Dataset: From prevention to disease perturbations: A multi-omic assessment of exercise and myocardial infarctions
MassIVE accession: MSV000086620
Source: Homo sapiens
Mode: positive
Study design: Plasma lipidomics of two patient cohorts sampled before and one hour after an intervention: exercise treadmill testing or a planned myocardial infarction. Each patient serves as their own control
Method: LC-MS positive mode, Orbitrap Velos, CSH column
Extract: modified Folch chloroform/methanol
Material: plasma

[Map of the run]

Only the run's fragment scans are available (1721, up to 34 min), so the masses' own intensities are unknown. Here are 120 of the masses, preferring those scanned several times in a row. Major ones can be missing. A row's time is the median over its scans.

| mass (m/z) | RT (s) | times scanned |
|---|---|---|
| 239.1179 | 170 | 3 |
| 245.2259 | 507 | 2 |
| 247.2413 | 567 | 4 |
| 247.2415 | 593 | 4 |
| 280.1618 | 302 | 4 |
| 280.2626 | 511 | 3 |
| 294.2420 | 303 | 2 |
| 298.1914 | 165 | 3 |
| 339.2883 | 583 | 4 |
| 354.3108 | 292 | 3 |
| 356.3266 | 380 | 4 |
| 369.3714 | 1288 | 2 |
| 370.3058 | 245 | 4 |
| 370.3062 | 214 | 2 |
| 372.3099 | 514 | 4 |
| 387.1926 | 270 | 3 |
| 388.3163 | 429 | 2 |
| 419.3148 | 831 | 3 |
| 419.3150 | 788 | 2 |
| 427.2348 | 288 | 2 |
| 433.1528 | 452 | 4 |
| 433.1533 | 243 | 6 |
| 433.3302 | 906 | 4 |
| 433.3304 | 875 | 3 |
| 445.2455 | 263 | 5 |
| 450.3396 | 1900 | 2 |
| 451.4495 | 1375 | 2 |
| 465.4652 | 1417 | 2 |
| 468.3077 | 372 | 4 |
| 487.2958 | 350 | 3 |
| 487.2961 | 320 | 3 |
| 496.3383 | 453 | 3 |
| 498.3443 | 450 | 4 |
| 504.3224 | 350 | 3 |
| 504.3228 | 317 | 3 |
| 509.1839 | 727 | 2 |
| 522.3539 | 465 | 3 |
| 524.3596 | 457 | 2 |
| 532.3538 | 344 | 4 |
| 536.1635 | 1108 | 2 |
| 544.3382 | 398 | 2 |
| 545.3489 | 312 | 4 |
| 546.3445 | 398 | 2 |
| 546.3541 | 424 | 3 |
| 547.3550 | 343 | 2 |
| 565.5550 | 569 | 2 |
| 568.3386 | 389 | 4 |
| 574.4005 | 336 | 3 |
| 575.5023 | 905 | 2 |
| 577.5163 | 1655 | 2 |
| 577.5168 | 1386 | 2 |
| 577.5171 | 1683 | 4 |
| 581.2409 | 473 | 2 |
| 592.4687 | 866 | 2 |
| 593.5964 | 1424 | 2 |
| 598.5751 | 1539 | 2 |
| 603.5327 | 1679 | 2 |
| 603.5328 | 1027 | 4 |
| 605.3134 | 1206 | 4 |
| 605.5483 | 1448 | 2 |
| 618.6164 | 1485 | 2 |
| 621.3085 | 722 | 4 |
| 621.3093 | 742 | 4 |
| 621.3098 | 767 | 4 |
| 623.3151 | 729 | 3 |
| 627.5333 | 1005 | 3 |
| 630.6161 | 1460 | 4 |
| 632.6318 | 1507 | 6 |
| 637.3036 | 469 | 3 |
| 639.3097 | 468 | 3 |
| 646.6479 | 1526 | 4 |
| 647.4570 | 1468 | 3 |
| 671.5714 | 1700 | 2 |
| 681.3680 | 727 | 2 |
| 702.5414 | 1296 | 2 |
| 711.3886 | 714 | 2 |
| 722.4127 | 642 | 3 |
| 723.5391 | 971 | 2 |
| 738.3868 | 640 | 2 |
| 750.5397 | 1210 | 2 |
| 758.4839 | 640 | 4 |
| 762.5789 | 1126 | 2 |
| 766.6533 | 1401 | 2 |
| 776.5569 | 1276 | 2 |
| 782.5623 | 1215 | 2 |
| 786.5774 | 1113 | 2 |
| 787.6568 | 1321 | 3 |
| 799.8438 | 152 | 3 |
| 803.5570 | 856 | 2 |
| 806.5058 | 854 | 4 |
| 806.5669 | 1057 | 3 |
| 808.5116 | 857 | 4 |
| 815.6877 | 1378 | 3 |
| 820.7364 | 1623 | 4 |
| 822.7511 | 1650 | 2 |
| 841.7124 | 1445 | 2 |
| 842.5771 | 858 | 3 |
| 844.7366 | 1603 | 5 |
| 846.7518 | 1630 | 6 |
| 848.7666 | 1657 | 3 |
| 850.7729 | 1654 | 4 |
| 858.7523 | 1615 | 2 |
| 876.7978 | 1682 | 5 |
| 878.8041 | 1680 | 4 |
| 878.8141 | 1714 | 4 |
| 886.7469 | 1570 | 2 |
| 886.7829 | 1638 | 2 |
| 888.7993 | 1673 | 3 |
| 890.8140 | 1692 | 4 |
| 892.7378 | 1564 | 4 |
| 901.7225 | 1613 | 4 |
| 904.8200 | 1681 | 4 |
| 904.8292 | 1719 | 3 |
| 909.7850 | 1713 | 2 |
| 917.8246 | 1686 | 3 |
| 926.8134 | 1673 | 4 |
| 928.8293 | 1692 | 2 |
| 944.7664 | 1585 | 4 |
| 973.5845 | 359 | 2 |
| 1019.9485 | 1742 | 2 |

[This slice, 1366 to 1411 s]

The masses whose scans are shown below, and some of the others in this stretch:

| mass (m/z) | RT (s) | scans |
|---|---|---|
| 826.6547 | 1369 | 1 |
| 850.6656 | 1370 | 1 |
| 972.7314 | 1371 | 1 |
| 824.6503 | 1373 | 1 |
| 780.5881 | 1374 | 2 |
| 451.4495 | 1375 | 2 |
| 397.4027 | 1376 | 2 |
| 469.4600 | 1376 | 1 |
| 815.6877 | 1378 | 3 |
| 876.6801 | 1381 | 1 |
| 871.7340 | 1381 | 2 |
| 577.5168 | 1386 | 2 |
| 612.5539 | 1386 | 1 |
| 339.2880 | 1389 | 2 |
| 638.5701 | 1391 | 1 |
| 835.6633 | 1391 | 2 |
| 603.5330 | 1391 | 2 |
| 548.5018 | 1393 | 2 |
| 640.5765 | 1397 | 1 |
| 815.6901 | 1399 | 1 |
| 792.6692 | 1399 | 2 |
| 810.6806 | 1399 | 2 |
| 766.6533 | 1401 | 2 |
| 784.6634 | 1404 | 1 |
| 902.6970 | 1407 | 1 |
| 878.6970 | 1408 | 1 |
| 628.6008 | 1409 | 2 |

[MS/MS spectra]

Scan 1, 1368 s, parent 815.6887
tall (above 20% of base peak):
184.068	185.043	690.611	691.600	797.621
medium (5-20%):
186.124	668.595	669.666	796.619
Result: Ion formula probably C47H94N2O6P+. The selected precursor is its M+2 isotope peak.

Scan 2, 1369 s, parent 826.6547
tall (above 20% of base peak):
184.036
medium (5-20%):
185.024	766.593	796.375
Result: Ion formula probably C48H91NO7P+. The selected precursor is its M+2 isotope peak.

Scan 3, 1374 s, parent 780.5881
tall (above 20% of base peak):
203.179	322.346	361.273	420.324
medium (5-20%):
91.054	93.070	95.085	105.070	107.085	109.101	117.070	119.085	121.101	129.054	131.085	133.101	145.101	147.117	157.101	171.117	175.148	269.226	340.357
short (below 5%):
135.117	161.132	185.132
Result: Composition C45H83NO7P+; not identified further. Likely class: Glycerophospholipids.
Peak formulas, by exact mass:
- 420.324: C22H47NO4P+
- 361.273: C23H37O3+
- 340.357: C22H46NO+
- 322.346: C22H44N+
- 269.226: C20H29+
- 203.179: C15H23+
- 185.132: C14H17+
- 175.148: C13H19+
- 171.117: C13H15+
- 161.132: C12H17+
- 157.101: C12H13+
- 147.117: C11H15+
- 145.101: C11H13+
- 135.117: C10H15+
- 133.101: C10H13+
- 131.085: C10H11+
- 129.054: C6H9O3+
- 121.101: C9H13+
- 119.085: C9H11+
- 117.070: C9H9+
- 109.101: C8H13+
- 107.085: C8H11+
- 105.070: C8H9+
- 95.085: C7H11+
- 93.070: C7H9+
- 91.054: C7H7+

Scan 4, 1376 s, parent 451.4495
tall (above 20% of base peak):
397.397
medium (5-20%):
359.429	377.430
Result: Ion formula probably C30H59O2+. This ion alone may not settle the call. Some main peaks are unassigned, so the spectrum may be mixed.

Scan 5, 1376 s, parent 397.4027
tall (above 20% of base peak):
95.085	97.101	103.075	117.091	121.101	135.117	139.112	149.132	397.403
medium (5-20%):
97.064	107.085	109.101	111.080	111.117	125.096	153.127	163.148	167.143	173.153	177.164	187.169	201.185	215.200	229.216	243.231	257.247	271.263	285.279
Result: Ion formula probably C26H53O2+. Likely class: Fatty Acyls.
Peak formulas, by exact mass:
- 397.403: C26H53O2+ (precursor)
- 285.279: C18H37O2+
- 271.263: C17H35O2+
- 257.247: C16H33O2+
- 243.231: C15H31O2+
- 229.216: C14H29O2+
- 215.200: C13H27O2+
- 201.185: C12H25O2+
- 187.169: C11H23O2+
- 177.164: C13H21+
- 173.153: C10H21O2+
- 167.143: C11H19O+
- 163.148: C12H19+
- 153.127: C10H17O+
- 149.132: C11H17+
- 139.112: C9H15O+
- 135.117: C10H15+
- 125.096: C8H13O+
- 121.101: C9H13+
- 117.091: C6H13O2+
- 111.117: C8H15+
- 111.080: C7H11O+
- 109.101: C8H13+
- 107.085: C8H11+
- 103.075: C5H11O2+
- 97.101: C7H13+
- 97.064: C6H9O+
- 95.085: C7H11+

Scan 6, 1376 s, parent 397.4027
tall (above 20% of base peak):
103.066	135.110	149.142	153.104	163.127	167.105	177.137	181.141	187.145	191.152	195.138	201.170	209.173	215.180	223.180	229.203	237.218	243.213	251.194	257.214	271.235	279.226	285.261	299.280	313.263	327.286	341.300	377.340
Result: Ion formula probably C26H53O2+. Some main peaks are unassigned, so the spectrum may be mixed.

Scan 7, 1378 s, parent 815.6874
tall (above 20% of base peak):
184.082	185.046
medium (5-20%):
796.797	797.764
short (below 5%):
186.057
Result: Ion formula probably C47H94N2O6P+. The selected precursor is its M+2 isotope peak.

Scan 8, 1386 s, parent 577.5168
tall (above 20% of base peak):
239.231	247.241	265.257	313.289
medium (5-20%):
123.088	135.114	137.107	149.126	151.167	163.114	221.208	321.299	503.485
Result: Ion formula probably C37H69O4+. A better scan would help confirm this.

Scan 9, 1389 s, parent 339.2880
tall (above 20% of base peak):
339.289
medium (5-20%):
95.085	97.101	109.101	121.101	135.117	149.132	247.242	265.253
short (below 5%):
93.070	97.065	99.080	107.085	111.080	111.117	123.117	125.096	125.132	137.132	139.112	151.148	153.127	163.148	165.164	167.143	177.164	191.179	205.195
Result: Likely formula C21H40O4 ([M+H-H2O]+, ion C21H39O3+).
Peak formulas, by exact mass:
- 339.289: C21H39O3+ (precursor)
- 265.253: C18H33O+
- 247.242: C18H31+
- 205.195: C15H25+
- 191.179: C14H23+
- 177.164: C13H21+
- 167.143: C11H19O+
- 165.164: C12H21+
- 163.148: C12H19+
- 153.127: C10H17O+
- 151.148: C11H19+
- 149.132: C11H17+
- 139.112: C9H15O+
- 137.132: C10H17+
- 135.117: C10H15+
- 125.132: C9H17+
- 125.096: C8H13O+
- 123.117: C9H15+
- 121.101: C9H13+
- 111.117: C8H15+
- 111.080: C7H11O+
- 109.101: C8H13+
- 107.085: C8H11+
- 99.080: C6H11O+
- 97.101: C7H13+
- 97.065: C6H9O+
- 95.085: C7H11+
- 93.070: C7H9+

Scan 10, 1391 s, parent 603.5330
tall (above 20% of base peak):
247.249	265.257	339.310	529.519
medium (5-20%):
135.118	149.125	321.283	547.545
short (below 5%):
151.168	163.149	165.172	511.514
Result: Composition C39H71O4+; not identified further. A better scan would help confirm this. Some main peaks are unassigned, so the spectrum may be mixed.

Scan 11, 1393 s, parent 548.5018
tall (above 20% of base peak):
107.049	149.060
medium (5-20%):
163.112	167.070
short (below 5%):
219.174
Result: [M+NH4]+ of C35H62O3; probably Irganox 1076, CCCCCCCCCCCCCCCCCCOC(=O)CCc1cc(C(C)(C)C)c(O)c(C(C)(C)C)c1 or a near isomer. Likely class: Fatty Acyls.
Peak formulas, by exact mass:
- 219.174: C15H23O+
- 167.070: C9H11O3+
- 163.112: C11H15O+
- 149.060: C9H9O2+
- 107.049: C7H7O+

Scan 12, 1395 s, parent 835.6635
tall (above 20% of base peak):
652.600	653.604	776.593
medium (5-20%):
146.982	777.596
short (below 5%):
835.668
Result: Likely formula C47H93N2O6P ([M+Na]+, ion C47H93N2NaO6P+). Likely class: Sphingolipids.
Peak formulas, by exact mass:
- 835.668: C47H93N2NaO6P+ (precursor)
- 776.593: C44H84NNaO6P+
- 146.982: C2H5NaO4P+

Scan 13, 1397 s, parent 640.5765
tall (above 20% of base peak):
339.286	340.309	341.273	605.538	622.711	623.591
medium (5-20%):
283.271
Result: Composition C39H76NO5+; not identified further. The selected precursor is its M+2 isotope peak.

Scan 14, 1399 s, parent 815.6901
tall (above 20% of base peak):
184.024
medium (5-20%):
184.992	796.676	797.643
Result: Ion formula probably C47H94N2O6P+. The selected precursor is its M+2 isotope peak.

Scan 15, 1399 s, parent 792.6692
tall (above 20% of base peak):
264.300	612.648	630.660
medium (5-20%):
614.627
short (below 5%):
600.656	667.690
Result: Composition C48H90NO7+; not identified further. A better scan would help confirm this.

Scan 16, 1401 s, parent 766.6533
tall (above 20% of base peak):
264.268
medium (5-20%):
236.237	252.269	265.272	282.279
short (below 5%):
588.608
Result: Likely formula C46H89NO8 ([M+H-H2O]+, ion C46H88NO7+). Likely class: Sphingolipids.
Peak formulas, by exact mass:
- 588.608: C40H78NO+
- 282.279: C18H36NO+
- 264.268: C18H34N+
- 252.269: C17H34N+
- 236.237: C16H30N+

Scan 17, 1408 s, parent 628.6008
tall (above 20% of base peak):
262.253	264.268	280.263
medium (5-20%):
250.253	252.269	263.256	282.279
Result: Level 3: Cer 42:3;O2 | C42H79NO3 | [M+H-H2O]+.
Peak formulas, by exact mass:
- 282.279: C18H36NO+
- 280.263: C18H34NO+
- 264.268: C18H34N+
- 262.253: C18H32N+
- 252.269: C17H34N+
- 250.253: C17H32N+

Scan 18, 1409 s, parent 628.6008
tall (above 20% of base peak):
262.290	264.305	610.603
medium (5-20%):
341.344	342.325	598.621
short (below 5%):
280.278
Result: Composition C42H78NO2+; not identified further. A better scan would help confirm this. Some main peaks are unassigned, so the spectrum may be mixed.

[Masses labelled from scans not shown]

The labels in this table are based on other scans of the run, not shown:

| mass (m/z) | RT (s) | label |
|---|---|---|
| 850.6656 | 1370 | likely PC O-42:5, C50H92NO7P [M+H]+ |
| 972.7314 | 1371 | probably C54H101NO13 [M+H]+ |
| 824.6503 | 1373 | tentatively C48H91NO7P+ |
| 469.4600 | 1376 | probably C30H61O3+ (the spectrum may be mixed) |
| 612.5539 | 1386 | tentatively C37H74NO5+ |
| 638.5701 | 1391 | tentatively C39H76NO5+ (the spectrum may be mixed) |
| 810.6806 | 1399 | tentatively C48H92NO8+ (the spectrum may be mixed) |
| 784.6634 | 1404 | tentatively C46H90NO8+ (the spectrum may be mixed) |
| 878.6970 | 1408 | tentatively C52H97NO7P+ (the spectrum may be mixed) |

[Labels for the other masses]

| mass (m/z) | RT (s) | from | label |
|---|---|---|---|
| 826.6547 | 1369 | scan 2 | perhaps an isotope peak of C48H91NO7P+ |
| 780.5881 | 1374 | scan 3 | C45H83NO7P+ |
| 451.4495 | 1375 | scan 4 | tentatively C30H59O2+ (the spectrum may be mixed) |
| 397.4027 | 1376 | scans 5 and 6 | tentatively C26H53O2+ |
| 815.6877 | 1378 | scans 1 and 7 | perhaps an isotope peak of C47H94N2O6P+ |
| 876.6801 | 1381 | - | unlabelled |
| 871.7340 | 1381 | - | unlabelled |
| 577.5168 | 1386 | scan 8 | tentatively C37H69O4+ |
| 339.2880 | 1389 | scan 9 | probably C21H40O4 [M+H-H2O]+ |
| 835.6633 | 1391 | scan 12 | probably C47H93N2O6P [M+Na]+ |
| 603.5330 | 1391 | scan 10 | probably C39H71O4+ (the spectrum may be mixed) |
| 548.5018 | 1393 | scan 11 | likely Irganox 1076 or an isomer, C35H62O3 [M+NH4]+, usually a lab contaminant |
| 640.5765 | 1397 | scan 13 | perhaps an isotope peak of C39H76NO5+ |
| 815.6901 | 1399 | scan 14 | perhaps an isotope peak of C47H94N2O6P+ |
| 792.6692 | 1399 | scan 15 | probably C48H90NO7+ |
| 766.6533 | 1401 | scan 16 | probably C46H89NO8 [M+H-H2O]+ |
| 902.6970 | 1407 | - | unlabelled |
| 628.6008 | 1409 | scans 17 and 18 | Cer 42:3;O2, C42H79NO3 [M+H-H2O]+ |